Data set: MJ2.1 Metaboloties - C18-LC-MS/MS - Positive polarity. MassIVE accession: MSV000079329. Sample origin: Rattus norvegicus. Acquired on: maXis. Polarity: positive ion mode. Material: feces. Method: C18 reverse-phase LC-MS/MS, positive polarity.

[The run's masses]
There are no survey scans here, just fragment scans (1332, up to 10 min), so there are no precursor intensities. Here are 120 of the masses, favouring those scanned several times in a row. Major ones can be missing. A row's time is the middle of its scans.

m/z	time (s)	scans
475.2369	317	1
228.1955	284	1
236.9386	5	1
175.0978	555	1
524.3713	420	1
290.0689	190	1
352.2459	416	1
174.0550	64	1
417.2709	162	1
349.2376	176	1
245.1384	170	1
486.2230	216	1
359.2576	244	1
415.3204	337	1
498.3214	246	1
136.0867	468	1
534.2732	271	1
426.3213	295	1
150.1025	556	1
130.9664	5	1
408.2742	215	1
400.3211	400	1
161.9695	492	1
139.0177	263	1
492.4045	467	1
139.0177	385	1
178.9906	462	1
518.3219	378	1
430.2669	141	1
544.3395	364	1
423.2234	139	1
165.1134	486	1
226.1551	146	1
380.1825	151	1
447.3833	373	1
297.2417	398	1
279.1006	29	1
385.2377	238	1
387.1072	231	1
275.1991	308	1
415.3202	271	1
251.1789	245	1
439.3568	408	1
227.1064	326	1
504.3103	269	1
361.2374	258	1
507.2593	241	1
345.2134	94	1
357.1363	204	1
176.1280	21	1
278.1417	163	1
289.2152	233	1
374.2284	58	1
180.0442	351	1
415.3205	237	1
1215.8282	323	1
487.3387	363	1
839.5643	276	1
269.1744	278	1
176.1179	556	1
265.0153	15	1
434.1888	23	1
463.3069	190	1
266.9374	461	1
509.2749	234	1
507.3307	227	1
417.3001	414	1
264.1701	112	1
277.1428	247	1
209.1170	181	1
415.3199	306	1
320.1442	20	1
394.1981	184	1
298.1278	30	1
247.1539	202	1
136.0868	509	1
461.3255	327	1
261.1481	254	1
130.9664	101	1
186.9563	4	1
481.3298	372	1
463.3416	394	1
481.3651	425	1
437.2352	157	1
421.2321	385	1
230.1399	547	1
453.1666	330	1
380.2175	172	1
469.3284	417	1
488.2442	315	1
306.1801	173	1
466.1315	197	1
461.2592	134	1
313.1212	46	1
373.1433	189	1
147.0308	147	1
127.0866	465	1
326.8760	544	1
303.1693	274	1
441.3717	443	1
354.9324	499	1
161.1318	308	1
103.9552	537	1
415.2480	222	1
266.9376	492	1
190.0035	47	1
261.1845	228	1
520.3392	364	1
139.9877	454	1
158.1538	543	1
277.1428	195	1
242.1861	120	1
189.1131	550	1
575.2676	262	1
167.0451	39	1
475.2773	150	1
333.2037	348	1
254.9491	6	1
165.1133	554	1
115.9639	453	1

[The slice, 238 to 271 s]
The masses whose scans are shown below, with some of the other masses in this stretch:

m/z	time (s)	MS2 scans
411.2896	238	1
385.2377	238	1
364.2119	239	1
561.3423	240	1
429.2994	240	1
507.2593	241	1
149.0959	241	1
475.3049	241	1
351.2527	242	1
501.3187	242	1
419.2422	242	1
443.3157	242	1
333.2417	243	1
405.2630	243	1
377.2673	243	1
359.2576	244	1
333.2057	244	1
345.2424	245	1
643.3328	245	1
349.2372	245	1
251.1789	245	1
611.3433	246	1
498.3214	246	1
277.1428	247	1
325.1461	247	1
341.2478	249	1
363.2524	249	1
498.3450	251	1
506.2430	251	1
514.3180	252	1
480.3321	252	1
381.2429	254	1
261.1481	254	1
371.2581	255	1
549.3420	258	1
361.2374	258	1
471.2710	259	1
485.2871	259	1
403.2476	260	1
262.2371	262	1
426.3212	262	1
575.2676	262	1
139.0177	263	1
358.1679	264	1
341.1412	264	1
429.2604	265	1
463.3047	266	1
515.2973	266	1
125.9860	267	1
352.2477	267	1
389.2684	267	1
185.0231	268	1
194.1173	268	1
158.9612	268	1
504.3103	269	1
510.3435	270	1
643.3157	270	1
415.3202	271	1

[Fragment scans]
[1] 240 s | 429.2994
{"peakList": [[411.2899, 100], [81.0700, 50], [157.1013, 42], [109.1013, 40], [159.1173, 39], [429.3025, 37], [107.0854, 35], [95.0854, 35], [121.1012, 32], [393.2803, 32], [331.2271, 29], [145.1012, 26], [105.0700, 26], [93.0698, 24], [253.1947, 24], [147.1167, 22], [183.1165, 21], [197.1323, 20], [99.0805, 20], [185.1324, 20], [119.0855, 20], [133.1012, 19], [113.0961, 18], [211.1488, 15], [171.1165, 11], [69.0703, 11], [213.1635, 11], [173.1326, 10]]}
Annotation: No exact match. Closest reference: Gitoxigenin, CC12CCC(O)CC1CCC1C2CCC2(C)C(C3=CC(=O)OC3)C(O)CC12O ([M+H-H2O]+ 373.2373), shifted by +56.0626 (+C4H8). Ion formula C27H41O4+. The formula is firmer than the structure.
Peak assignments:
81.0700 C6H9+
93.0698 C7H9+
95.0854 C7H11+
105.0700 C8H9+
107.0854 C8H11+
109.1013 C8H13+
119.0855 C9H11+
121.1012 C9H13+
133.1012 C10H13+
145.1012 C11H13+
147.1167 C11H15+
157.1013 C12H13+
159.1173 C12H15+
171.1165 C13H15+
173.1326 C13H17+
183.1165 C14H15+
185.1324 C14H17+
197.1323 C15H17+
211.1488 C16H19+
213.1635 C16H21+
253.1947 C19H25+ (loss of C8H16O4)
393.2803 C27H37O2+ (loss of 2 H2O)
411.2899 C27H39O3+ (loss of H2O)
429.3025 precursor

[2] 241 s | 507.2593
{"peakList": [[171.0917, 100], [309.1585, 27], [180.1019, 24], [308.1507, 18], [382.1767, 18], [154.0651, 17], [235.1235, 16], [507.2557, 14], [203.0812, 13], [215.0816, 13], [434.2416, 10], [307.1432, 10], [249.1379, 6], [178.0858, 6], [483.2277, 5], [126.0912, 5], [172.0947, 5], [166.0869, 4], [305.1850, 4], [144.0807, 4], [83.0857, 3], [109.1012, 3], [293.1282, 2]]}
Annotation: Tentative composition C28H35N4O5+.
Peak assignments:
126.0912 C7H12NO+
154.0651 C11H8N+
166.0869 C9H12NO2+
171.0917 C11H11N2+
178.0858 C10H12NO2+
180.1019 C10H14NO2+
203.0812 C11H11N2O2+
215.0816 C12H11N2O2+
235.1235 C16H15N2+
249.1379 C17H17N2+
307.1432 C19H19N2O2+
308.1507 C16H22NO5+ (loss of C12H13N3)
309.1585 C19H21N2O2+ (loss of C9H14N2O3)
382.1767 C21H24N3O4+ (loss of C7H11NO)
434.2416 C26H32N3O3+ (loss of C2H3NO2)
507.2557 precursor

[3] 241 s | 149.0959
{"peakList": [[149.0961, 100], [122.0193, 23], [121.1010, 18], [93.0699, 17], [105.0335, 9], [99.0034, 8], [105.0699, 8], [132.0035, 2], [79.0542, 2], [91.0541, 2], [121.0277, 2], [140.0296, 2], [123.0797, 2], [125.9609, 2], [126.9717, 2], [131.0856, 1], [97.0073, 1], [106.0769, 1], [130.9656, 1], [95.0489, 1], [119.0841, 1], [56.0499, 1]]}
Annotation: Composition C10H13O+; not identified further.
Peak assignments:
79.0542 C6H7+ (loss of C4H6O)
91.0541 C7H7+ (loss of C3H6O)
93.0699 C7H9+ (loss of C3H4O)
95.0489 C6H7O+ (loss of C4H6)
105.0335 C7H5O+ (loss of C3H8)
105.0699 C8H9+ (loss of C2H4O)
121.1010 C9H13+ (loss of CO)
123.0797 C8H11O+ (loss of C2H2)
131.0856 C10H11+ (loss of H2O)
149.0961 precursor

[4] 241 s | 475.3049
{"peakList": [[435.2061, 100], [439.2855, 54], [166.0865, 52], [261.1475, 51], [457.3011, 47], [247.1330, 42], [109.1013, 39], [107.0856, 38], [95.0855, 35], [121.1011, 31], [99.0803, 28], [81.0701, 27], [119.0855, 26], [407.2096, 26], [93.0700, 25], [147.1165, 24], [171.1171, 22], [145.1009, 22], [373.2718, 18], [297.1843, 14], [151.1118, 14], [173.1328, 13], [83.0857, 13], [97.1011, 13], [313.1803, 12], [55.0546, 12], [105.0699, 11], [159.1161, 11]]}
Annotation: Composition C28H43O6+; not identified further.
Peak assignments:
55.0546 C4H7+
81.0701 C6H9+
83.0857 C6H11+
93.0700 C7H9+
95.0855 C7H11+
97.1011 C7H13+
99.0803 C6H11O+
105.0699 C8H9+
107.0856 C8H11+
109.1013 C8H13+
119.0855 C9H11+
121.1011 C9H13+
145.1009 C11H13+
147.1165 C11H15+
151.1118 C10H15O+
159.1161 C12H15+
171.1171 C13H15+
173.1328 C13H17+
247.1330 C15H19O3+
261.1475 C16H21O3+
297.1843 C20H25O2+ (loss of C8H18O4)
313.1803 C20H25O3+ (loss of C8H18O3)
373.2718 C24H37O3+ (loss of C4H6O3)
439.2855 C28H39O4+ (loss of 2 H2O)

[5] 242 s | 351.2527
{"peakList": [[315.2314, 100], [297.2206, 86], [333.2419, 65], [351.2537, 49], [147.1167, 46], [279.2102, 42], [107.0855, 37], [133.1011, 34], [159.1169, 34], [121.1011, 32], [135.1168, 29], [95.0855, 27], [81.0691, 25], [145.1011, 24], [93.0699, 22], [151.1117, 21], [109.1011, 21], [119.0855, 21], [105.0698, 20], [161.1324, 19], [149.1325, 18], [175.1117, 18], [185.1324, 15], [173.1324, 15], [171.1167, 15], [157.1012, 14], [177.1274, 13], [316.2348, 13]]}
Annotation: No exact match. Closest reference: aphidicolin, CC1(CO)C(O)CCC2(C)C1CCC1CC3CC12CCC3(O)CO ([M+H-H2O]+ 321.2424), shifted by +30.0106 (+CH2O). That gives C21H35O4+. The formula is firmer than the structure.
Peak assignments:
81.0691 C6H9+
93.0699 C7H9+
95.0855 C7H11+
105.0698 C8H9+
107.0855 C8H11+
109.1011 C8H13+
119.0855 C9H11+
121.1011 C9H13+
133.1011 C10H13+
135.1168 C10H15+
145.1011 C11H13+
147.1167 C11H15+
149.1325 C11H17+
151.1117 C10H15O+
157.1012 C12H13+
159.1169 C12H15+ (loss of C9H20O4)
161.1324 C12H17+ (loss of C9H18O4)
171.1167 C13H15+
173.1324 C13H17+ (loss of C8H18O4)
175.1117 C12H15O+ (loss of C9H20O3)
177.1274 C12H17O+ (loss of C9H18O3)
185.1324 C14H17+
297.2206 C21H29O+ (loss of 3 H2O)
315.2314 C21H31O2+ (loss of 2 H2O)
333.2419 C21H33O3+ (loss of H2O)
351.2537 precursor

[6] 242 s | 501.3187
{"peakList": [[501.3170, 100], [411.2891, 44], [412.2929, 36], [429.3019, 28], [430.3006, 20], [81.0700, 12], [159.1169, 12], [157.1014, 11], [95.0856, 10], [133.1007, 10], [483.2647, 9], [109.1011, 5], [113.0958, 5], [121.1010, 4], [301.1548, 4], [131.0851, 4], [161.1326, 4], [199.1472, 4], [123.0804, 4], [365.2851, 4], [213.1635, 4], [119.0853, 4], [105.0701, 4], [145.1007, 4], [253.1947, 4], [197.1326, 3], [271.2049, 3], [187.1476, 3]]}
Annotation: Tentative composition C28H46NaO6+.
Peak assignments:
81.0700 C6H9+
95.0856 C7H11+
105.0701 C8H9+
109.1011 C8H13+
113.0958 C7H13O+
119.0853 C9H11+
121.1010 C9H13+
123.0804 C8H11O+
131.0851 C10H11+
133.1007 C10H13+
145.1007 C11H13+
157.1014 C12H13+
159.1169 C12H15+
161.1326 C12H17+
187.1476 C14H19+
197.1326 C15H17+
199.1472 C15H19+
213.1635 C16H21+
253.1947 C19H25+
271.2049 C19H27O+
365.2851 C26H37O+
412.2929 C25H41NaO3+•
429.3019 C27H41O4+
501.3170 precursor

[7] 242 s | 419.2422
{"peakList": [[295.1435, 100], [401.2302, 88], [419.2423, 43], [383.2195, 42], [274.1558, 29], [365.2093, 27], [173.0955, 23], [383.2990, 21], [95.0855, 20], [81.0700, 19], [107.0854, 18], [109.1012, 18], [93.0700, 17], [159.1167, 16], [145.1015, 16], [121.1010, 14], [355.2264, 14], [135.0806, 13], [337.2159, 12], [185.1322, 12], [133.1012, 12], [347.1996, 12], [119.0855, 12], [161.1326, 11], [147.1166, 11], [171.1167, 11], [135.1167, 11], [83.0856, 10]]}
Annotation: Tentative composition C24H35O6+. This ion alone may not settle the call.
Peak assignments:
81.0700 C6H9+
83.0856 C6H11+
93.0700 C7H9+
95.0855 C7H11+
107.0854 C8H11+
109.1012 C8H13+
119.0855 C9H11+
121.1010 C9H13+
133.1012 C10H13+
135.0806 C9H11O+
135.1167 C10H15+
145.1015 C11H13+
147.1166 C11H15+
159.1167 C12H15+
161.1326 C12H17+
171.1167 C13H15+
173.0955 C12H13O+
185.1322 C14H17+
274.1558 C17H22O3+•
337.2159 C23H29O2+
347.1996 C24H27O2+
355.2264 C23H31O3+ (loss of CH2O2 + H2O)
365.2093 C24H29O3+ (loss of 3 H2O)
401.2302 C24H33O5+ (loss of H2O)
419.2423 precursor

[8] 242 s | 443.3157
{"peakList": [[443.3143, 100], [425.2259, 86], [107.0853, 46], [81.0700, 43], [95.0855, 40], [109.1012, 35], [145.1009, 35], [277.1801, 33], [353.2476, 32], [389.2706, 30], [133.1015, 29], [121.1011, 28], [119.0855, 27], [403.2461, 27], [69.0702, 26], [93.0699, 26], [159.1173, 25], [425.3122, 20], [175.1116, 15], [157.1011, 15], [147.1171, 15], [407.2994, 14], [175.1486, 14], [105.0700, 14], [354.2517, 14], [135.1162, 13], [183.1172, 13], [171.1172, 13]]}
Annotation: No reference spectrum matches. No confident formula. By mass alone: 171.1172 C13H15+, 159.1173 C12H15+, 157.1011 C12H13+, 147.1171 C11H15+, 145.1009 C11H13+, 135.1162 C10H15+, 133.1015 C10H13+, 121.1011 C9H13+, 119.0855 C9H11+, 109.1012 C8H13+, 107.0853 C8H11+, 105.0700 C8H9+, 95.0855 C7H11+, 93.0699 C7H9+, 81.0700 C6H9+, 69.0702 C5H9+.

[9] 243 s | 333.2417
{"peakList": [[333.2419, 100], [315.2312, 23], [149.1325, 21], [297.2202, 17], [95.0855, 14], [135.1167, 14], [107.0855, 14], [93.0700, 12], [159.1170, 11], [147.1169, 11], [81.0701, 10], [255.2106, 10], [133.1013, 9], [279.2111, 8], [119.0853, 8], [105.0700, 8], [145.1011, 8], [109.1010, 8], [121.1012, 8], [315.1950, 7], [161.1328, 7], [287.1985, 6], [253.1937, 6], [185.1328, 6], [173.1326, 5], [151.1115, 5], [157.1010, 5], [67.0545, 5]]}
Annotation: Composition C21H33O3+; not identified further. Likely class: Steroids and steroid derivatives.
Peak assignments:
67.0545 C5H7+
81.0701 C6H9+
93.0700 C7H9+
95.0855 C7H11+
105.0700 C8H9+
107.0855 C8H11+
109.1010 C8H13+
119.0853 C9H11+
121.1012 C9H13+
133.1013 C10H13+
135.1167 C10H15+ (loss of C11H18O3)
145.1011 C11H13+ (loss of C10H20O3)
147.1169 C11H15+ (loss of C10H18O3)
149.1325 C11H17+ (loss of C10H16O3)
151.1115 C10H15O+ (loss of C11H18O2)
157.1010 C12H13+ (loss of C9H20O3)
159.1170 C12H15+ (loss of C9H18O3)
161.1328 C12H17+ (loss of C9H16O3)
173.1326 C13H17+ (loss of C8H16O3)
185.1328 C14H17+ (loss of C7H16O3)
253.1937 C19H25+
255.2106 C19H27+ (loss of C2H6O3)
279.2111 C21H27+ (loss of 3 H2O)
297.2202 C21H29O+ (loss of 2 H2O)
315.2312 C21H31O2+ (loss of H2O)
333.2419 precursor

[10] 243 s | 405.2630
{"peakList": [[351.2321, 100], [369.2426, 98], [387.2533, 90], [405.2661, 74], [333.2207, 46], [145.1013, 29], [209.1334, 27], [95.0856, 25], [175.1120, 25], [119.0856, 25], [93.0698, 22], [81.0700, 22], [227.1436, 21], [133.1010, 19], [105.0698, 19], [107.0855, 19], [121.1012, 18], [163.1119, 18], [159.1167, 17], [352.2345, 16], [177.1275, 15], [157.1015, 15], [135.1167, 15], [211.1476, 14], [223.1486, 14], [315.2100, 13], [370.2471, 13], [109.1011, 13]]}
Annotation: C24H37O5+; most likely C24H36O5 as [M+H]+. No structure assigned. Likely class: Steroids and steroid derivatives.
Ranked candidates for C24H36O5 [M+H]+:
0.15 12alpha-hydroxy-3,7-diketocholanic acid, CC(CCC(=O)O)C1CCC2C3C(=O)CC4CC(=O)CCC4(C)C3CC(O)C12C
0.09 3alpha,12alpha-Dihydroxy-6-oxo-5beta-chol-7-en-24-oic Acid, CC(CCC(=O)O)C1CCC2C3=CC(=O)C4CC(O)CCC4(C)C3CC(O)C21C
0.04 6,7-diketolithocholic acid, CC(CCC(=O)O)C1CCC2C3C(=O)C(=O)C4CC(O)CCC4(C)C3CCC12C
0.04 3alpha-Hydroxy-1,7-dioxo-5beta-cholan-24-oic Acid, CC(CCC(=O)O)C1CCC2C3C(=O)CC4CC(O)CC(=O)C4(C)C3CCC12C
0.03 2beta,3beta-Dihydroxy-6-oxo-5alpha-chol-7-en-24-oic acid, CC(CCC(=O)O)C1CCC2C3=CC(=O)C4CC(O)C(O)CC4(C)C3CCC21C
0.65 something else
Peak assignments:
81.0700 C6H9+
93.0698 C7H9+
95.0856 C7H11+
105.0698 C8H9+
107.0855 C8H11+
109.1011 C8H13+
119.0856 C9H11+
121.1012 C9H13+
133.1010 C10H13+
135.1167 C10H15+
145.1013 C11H13+
157.1015 C12H13+
159.1167 C12H15+
163.1119 C11H15O+
175.1120 C12H15O+
177.1275 C12H17O+
209.1334 C16H17+
211.1476 C16H19+ (loss of C8H18O5)
227.1436 C16H19O+ (loss of C8H18O4)
315.2100 C24H27+
333.2207 C24H29O+
351.2321 C24H31O2+ (loss of 3 H2O)
369.2426 C24H33O3+ (loss of 2 H2O)
387.2533 C24H35O4+ (loss of H2O)
405.2661 precursor

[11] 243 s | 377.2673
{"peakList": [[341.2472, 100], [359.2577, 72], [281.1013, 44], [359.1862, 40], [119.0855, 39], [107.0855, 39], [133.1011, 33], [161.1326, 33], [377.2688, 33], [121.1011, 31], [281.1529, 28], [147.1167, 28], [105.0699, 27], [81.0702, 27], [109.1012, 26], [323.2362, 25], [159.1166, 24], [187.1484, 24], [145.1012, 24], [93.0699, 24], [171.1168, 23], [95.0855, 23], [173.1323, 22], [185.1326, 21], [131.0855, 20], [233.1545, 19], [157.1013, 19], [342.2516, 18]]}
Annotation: Tentatively Norcholic acid, CC(CC(=O)O)C1CCC2C3C(O)CC4CC(O)CCC4(C)C3CC(O)C12C (C23H38O5, [M+H-H2O]+). Likely class: Steroids and steroid derivatives.
Ranked candidates:
0.56 Norcholic acid, CC(CC(=O)O)C1CCC2C3C(O)CC4CC(O)CCC4(C)C3CC(O)C12C as [M+H-H2O]+
0.06 Noravicholic acid, CC(CC(=O)O)C1C(O)CC2C3C(O)CC4CC(O)CCC4(C)C3CCC21C as [M+H-H2O]+
0.05 CC(CC(=O)O)C1CCC2C3C=CC4CC(O)CCC4(C)C3CC(O)C12C as [M+H]+
0.03 Norhyocholic acid, CC(CC(=O)O)C1CCC2C3C(O)C(O)C4CC(O)CCC4(C)C3CCC12C as [M+H-H2O]+
0.30 something else
Peak assignments:
81.0702 C6H9+
93.0699 C7H9+
95.0855 C7H11+
105.0699 C8H9+
107.0855 C8H11+
109.1012 C8H13+
119.0855 C9H11+
121.1011 C9H13+
131.0855 C10H11+
133.1011 C10H13+
145.1012 C11H13+
147.1167 C11H15+
157.1013 C12H13+
159.1166 C12H15+
161.1326 C12H17+
171.1168 C13H15+
173.1323 C13H17+
185.1326 C14H17+ (loss of C9H20O4)
187.1484 C14H19+ (loss of C9H18O4)
233.1545 C15H21O2+ (loss of C8H16O2)
323.2362 C23H31O+ (loss of 3 H2O)
341.2472 C23H33O2+ (loss of 2 H2O)
359.2577 C23H35O3+ (loss of H2O)
377.2688 precursor

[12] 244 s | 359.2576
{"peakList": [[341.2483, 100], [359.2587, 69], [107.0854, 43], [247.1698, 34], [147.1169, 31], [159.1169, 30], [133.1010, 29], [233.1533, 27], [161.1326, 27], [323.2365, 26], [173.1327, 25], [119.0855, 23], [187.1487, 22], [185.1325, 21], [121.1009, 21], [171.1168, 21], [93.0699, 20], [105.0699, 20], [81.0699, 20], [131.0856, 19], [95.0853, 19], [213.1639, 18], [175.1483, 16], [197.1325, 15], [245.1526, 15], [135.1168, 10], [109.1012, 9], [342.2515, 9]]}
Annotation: Elutes with scan 11, and together they fit one molecule, C23H38O5, as [M+H-H2O]+ there and [M+H-2H2O]+ here. So this ion is probably C23H35O3+.
Peak assignments:
81.0699 C6H9+
93.0699 C7H9+
95.0853 C7H11+
105.0699 C8H9+
107.0854 C8H11+
109.1012 C8H13+
119.0855 C9H11+
121.1009 C9H13+
131.0856 C10H11+
133.1010 C10H13+
135.1168 C10H15+
147.1169 C11H15+
159.1169 C12H15+
161.1326 C12H17+ (loss of C11H18O3)
171.1168 C13H15+ (loss of C10H20O3)
173.1327 C13H17+ (loss of C10H18O3)
175.1483 C13H19+ (loss of C10H16O3)
185.1325 C14H17+ (loss of C9H18O3)
187.1487 C14H19+ (loss of C9H16O3)
197.1325 C15H17+ (loss of C8H18O3)
213.1639 C16H21+ (loss of C7H14O3)
233.1533 C15H21O2+ (loss of C8H14O)
245.1526 C16H21O2+ (loss of C7H14O)
247.1698 C16H23O2+ (loss of C7H12O)
323.2365 C23H31O+ (loss of 2 H2O)
341.2483 C23H33O2+ (loss of H2O)
359.2587 precursor

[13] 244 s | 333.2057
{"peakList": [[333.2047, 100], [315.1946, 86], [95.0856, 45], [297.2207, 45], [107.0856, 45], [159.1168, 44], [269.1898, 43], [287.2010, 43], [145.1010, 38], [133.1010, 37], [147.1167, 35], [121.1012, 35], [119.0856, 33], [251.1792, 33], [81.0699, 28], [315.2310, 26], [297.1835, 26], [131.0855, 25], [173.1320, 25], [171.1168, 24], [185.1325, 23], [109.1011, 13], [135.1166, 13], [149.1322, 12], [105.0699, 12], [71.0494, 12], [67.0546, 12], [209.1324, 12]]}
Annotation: C20H29O4+; most likely C20H28O4 as [M+H]+. No structure assigned.
Ranked candidates for C20H28O4 [M+H]+:
0.18 C=C1CC23CC1CCC2C12CCCC(C)(C(=O)OC1)C2C3(O)CO
0.13 C=C1CC23CC1CCC2C12CCCC(C)(COC1O)C2C3C(=O)O
0.10 CC(C)(O)c1ccc2c(c1)C(O)CC1C(C)(C(=O)O)CCCC21C
0.03 7beta,18-Dihydroxykaurenolide, C=C1CC23CC1CCC2C1(C)CCCC2(CO)C(=O)OC(C21)C3O
0.56 something else
Peak assignments:
67.0546 C5H7+
71.0494 C4H7O+
81.0699 C6H9+
95.0856 C7H11+
105.0699 C8H9+
107.0856 C8H11+
109.1011 C8H13+
119.0856 C9H11+
121.1012 C9H13+
131.0855 C10H11+
133.1010 C10H13+
135.1166 C10H15+ (loss of C10H14O4)
145.1010 C11H13+ (loss of C9H16O4)
147.1167 C11H15+ (loss of C9H14O4)
149.1322 C11H17+ (loss of C9H12O4)
159.1168 C12H15+ (loss of C8H14O4)
171.1168 C13H15+ (loss of C7H14O4)
173.1320 C13H17+ (loss of C7H12O4)
185.1325 C14H17+ (loss of C6H12O4)
251.1792 C19H23+
269.1898 C19H25O+ (loss of CH2O2 + H2O)
287.2010 C19H27O2+ (loss of CH2O2)
297.1835 C20H25O2+ (loss of 2 H2O)
315.1946 C20H27O3+ (loss of H2O)
333.2047 precursor

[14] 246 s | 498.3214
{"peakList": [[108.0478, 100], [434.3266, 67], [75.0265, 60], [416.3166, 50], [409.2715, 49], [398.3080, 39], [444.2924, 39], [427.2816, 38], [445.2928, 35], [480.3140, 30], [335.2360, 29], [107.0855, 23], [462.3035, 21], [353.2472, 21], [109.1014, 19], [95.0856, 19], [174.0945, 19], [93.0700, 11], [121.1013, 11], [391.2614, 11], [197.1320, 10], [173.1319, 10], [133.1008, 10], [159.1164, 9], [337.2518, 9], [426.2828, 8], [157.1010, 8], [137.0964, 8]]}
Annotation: C27H48NO5S+; most likely C27H47NO5S as [M+H]+. No structure assigned. Likely class: Steroids and steroid derivatives.
Ranked candidates for C27H47NO5S [M+H]+:
0.19 CC(CCC(=O)NCCS(C)=O)C1CCC2C3C(O)CC4CC(O)CCC4(C)C3CC(O)C12C
0.11 CC(CCC(=O)NCCS(C)=O)C1CCC2C3C(O)C(O)C4CC(O)CCC4(C)C3CCC12C (in silico)
0.70 something else
Peak assignments:
75.0265 C3H7S+
93.0700 C7H9+
95.0856 C7H11+
107.0855 C8H11+
108.0478 C3H10NOS+
109.1014 C8H13+
121.1013 C9H13+
133.1008 C10H13+
137.0964 C9H13O+
157.1010 C12H13+
159.1164 C12H15+
173.1319 C13H17+
174.0945 C8H16NOS+
197.1320 C15H17+
335.2360 C24H31O+
337.2518 C24H33O+
353.2472 C24H33O2+
398.3080 C23H44NO2S+ (loss of C4H4O3)
416.3166 C26H42NO3+
426.2828 C27H40NOS+
434.3266 C26H44NO4+ (loss of CH4OS)
444.2924 C27H42NO2S+ (loss of 3 H2O)
462.3035 C27H44NO3S+ (loss of 2 H2O)
480.3140 C27H46NO4S+ (loss of H2O)

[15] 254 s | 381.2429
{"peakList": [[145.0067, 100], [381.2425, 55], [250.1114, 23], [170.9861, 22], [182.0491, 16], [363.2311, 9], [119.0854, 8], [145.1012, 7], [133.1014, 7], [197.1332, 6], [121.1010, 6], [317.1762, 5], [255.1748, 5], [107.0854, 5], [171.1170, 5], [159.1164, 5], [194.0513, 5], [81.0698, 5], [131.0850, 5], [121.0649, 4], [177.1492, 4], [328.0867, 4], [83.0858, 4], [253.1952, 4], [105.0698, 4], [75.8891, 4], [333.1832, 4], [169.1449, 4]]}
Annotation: Tentative composition C25H33O3+. This scan alone may not settle the call. Much of the strong signal is not assigned to this ion.

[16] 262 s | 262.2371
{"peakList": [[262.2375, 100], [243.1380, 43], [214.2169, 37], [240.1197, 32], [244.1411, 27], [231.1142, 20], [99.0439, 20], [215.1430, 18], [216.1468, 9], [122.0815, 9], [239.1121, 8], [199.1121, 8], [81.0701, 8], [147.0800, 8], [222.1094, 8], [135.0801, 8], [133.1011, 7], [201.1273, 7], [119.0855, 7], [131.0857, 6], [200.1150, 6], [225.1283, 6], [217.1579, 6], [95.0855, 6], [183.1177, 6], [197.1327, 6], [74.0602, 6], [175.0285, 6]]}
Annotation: Composition C14H32NO3+; not identified further. This scan alone may not settle the call.

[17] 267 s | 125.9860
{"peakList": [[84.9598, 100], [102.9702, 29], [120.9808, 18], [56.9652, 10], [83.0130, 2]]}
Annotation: Likely calcium adduct ion: CaC3H4NO2+.

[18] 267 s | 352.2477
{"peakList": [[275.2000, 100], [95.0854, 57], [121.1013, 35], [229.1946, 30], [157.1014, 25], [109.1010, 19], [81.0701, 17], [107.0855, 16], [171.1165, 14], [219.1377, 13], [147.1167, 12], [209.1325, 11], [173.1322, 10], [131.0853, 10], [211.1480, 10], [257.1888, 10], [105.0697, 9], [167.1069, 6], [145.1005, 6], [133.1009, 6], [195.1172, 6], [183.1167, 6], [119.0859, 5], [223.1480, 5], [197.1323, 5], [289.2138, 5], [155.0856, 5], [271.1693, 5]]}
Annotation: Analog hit: 6-acetyloxy-7-ethenyl-1,4a,7-trimethyl-3,4,4b,5,6,8,10,10a-octahydro-2H-phenanthrene-1-carboxylic acid | C=CC1(C)CC2=CCC3C(C)(C(=O)O)CCCC3(C)C2CC1OC(C)=O | [M+NH4]+ | delta -26.0157 | -C2H2. That gives C20H30O4 ([M+NH4]+). The scaffold is a hypothesis.
Peak assignments:
81.0701 C6H9+
95.0854 C7H11+
105.0697 C8H9+
107.0855 C8H11+
109.1010 C8H13+
119.0859 C9H11+
121.1013 C9H13+
131.0853 C10H11+
133.1009 C10H13+
145.1005 C11H13+
147.1167 C11H15+
157.1014 C12H13+
167.1069 C10H15O2+ (loss of C10H19NO2)
171.1165 C13H15+
173.1322 C13H17+ (loss of C7H17NO4)
219.1377 C14H19O2+ (loss of C6H15NO2)
229.1946 C17H25+ (loss of C3H9NO4)
257.1888 C18H25O+
275.2000 C18H27O2+ (loss of C2H7NO2)

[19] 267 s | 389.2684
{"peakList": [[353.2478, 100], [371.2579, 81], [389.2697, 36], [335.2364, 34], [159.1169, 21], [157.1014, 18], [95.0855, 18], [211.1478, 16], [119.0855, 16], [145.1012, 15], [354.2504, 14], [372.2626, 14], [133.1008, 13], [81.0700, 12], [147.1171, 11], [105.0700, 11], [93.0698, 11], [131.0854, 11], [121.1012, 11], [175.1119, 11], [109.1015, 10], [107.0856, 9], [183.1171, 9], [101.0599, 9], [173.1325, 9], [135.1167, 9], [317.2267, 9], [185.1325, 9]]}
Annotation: C24H37O4+; most likely C24H40O6 as [M+H-2H2O]+. No structure assigned.
Ranked candidates:
0.11 3beta,7alpha,12alpha-Trihydroxychol-5-en-24-oic Acid, CC(CCC(=O)O)C1CCC2C3C(O)C=C4CC(O)CCC4(C)C3CC(O)C12C as [M+H-H2O]+
0.05 CC(CCC(=O)O)C1CCC2C3C(O)C(O)C4CC(O)CCC4(C)C3CC(O)C12C as [M+H-2H2O]+
0.04 CC(CCC(=O)O)C1CCC2C3C(=O)C(O)C4CC(O)CCC4(C)C3CCC12C as [M+H-H2O]+
0.80 something else
Peak assignments:
81.0700 C6H9+
93.0698 C7H9+
95.0855 C7H11+
101.0599 C5H9O2+
105.0700 C8H9+
107.0856 C8H11+
109.1015 C8H13+
119.0855 C9H11+
121.1012 C9H13+
131.0854 C10H11+
133.1008 C10H13+
135.1167 C10H15+
145.1012 C11H13+
147.1171 C11H15+
157.1014 C12H13+
159.1169 C12H15+
173.1325 C13H17+
175.1119 C12H15O+
183.1171 C14H15+
185.1325 C14H17+
211.1478 C16H19+ (loss of C8H18O4)
317.2267 C24H29+
335.2364 C24H31O+ (loss of 3 H2O)
353.2478 C24H33O2+ (loss of 2 H2O)
371.2579 C24H35O3+ (loss of H2O)
389.2697 precursor

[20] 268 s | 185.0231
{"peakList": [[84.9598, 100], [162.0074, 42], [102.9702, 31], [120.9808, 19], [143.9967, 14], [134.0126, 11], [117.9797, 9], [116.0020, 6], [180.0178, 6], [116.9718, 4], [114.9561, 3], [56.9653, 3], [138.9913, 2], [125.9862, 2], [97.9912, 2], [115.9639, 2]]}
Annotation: Likely calcium adduct ion: CaC5H9N2O3+.

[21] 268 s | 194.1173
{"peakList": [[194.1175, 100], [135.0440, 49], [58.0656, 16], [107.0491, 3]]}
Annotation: Tentatively (4-carboxyphenyl)methyl-trimethylazanium, C[N+](C)(C)Cc1ccc(C(=O)O)cc1 (C11H16NO2, [M]+).
Ranked candidates for C11H16NO2 [M]+:
0.58 (4-carboxyphenyl)methyl-trimethylazanium, C[N+](C)(C)Cc1ccc(C(=O)O)cc1
0.06 (3-carboxyphenyl)methyl-trimethylazanium, C[N+](C)(C)Cc1cccc(C(=O)O)c1
0.36 something else
Peak assignments:
58.0656 C3H8N+ (loss of C8H8O2)
107.0491 C7H7O+ (loss of C4H9NO)
135.0440 C8H7O2+ (loss of C3H9N)
194.1175 precursor

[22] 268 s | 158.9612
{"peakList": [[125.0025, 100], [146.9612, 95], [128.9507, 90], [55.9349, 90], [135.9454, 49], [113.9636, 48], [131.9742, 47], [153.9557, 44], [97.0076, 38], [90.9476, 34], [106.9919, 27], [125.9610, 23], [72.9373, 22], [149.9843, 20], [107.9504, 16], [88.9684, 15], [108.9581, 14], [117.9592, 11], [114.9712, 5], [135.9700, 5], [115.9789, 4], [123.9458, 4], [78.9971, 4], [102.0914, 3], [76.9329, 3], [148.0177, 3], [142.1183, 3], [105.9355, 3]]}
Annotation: Likely inorganic or metal-containing ion.

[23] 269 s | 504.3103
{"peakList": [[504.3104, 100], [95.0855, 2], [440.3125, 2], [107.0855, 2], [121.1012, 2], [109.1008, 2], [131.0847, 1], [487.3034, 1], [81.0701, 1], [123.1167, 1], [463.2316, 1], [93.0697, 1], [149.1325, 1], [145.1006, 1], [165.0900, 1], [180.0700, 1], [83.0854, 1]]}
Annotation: C27H47NNaO4S+; most likely C27H47NO4S as [M+Na]+. No structure assigned. This ion alone may not settle the call.
Peak assignments:
81.0701 C6H9+
83.0854 C6H11+
93.0697 C7H9+
95.0855 C7H11+
107.0855 C8H11+
109.1008 C8H13+
121.1012 C9H13+
123.1167 C9H15+
131.0847 C10H11+
145.1006 C11H13+
149.1325 C11H17+
440.3125 C26H43NNaO3+ (loss of CH4OS)
504.3104 precursor

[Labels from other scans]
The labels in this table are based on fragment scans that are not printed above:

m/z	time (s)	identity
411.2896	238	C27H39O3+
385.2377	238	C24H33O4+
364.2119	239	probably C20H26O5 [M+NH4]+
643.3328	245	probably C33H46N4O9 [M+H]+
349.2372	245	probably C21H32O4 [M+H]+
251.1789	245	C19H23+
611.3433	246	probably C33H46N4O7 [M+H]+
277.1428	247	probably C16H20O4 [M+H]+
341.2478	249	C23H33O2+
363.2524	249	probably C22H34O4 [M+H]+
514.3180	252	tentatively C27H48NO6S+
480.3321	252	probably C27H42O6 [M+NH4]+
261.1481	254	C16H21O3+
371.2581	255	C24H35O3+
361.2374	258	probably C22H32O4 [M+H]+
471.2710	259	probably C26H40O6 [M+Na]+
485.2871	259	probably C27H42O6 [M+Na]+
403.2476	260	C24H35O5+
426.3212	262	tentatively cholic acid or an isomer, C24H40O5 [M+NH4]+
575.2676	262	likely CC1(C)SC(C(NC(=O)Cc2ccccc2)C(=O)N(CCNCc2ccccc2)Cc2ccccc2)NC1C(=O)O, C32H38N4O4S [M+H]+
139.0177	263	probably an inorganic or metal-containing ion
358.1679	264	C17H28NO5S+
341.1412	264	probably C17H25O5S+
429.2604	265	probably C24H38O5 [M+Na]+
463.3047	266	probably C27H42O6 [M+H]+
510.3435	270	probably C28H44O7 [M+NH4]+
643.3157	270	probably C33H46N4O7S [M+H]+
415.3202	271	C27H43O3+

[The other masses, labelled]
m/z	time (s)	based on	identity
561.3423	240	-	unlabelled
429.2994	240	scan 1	C27H41O4+
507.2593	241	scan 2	tentatively C28H35N4O5+
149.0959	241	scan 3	C10H13O+
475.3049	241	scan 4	C28H43O6+
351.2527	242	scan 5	C21H35O4+
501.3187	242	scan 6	tentatively C28H46NaO6+
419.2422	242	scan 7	tentatively C24H35O6+
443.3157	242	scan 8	unlabelled
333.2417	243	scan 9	C21H33O3+
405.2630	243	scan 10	probably C24H36O5 [M+H]+
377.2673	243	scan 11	tentatively Norcholic acid, C23H38O5 [M+H-H2O]+
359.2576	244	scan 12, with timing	probably [M+H-2H2O]+ of the molecule that gives 377.2673 (tentatively Norcholic acid)
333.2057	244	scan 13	probably C20H28O4 [M+H]+
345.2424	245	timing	probably [M+H-H2O]+ of the molecule that gives 363.2524 (C22H34O4)
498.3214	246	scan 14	probably C27H47NO5S [M+H]+
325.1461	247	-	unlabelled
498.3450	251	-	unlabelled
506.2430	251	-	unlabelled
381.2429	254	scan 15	tentatively C25H33O3+ (the spectrum may be mixed)
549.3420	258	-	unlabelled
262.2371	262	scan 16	probably C14H32NO3+
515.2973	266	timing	probably [M+Na]+ of the molecule that gives 510.3435 (C28H44O7)
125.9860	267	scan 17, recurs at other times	probably a calcium adduct ion (perhaps background, or a peak's tail)
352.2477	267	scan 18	probably C20H30O4 [M+NH4]+
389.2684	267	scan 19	probably C24H40O6 [M+H-2H2O]+
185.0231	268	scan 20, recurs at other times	probably a calcium adduct ion (perhaps background, or a peak's tail)
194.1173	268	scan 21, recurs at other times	tentatively (4-carboxyphenyl)methyl-trimethylazanium, C11H16NO2 [M]+, usually a lab contaminant (perhaps background, or a peak's tail)
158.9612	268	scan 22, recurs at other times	probably an inorganic or metal-containing ion (perhaps background, or a peak's tail)
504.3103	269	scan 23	probably C27H47NO4S [M+Na]+

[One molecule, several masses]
- At 243 s, 2 masses probably come from one molecule, tentatively Norcholic acid (C23H38O5): 377.2673 [M+H-H2O]+ and 359.2576 [M+H-2H2O]+.
- At 249 s, 2 masses probably come from one molecule, C22H34O4: 363.2524 [M+H]+ and 345.2424 [M+H-H2O]+.
- At 270 s, 2 masses probably come from one molecule, C28H44O7: 510.3435 [M+NH4]+ and 515.2973 [M+Na]+.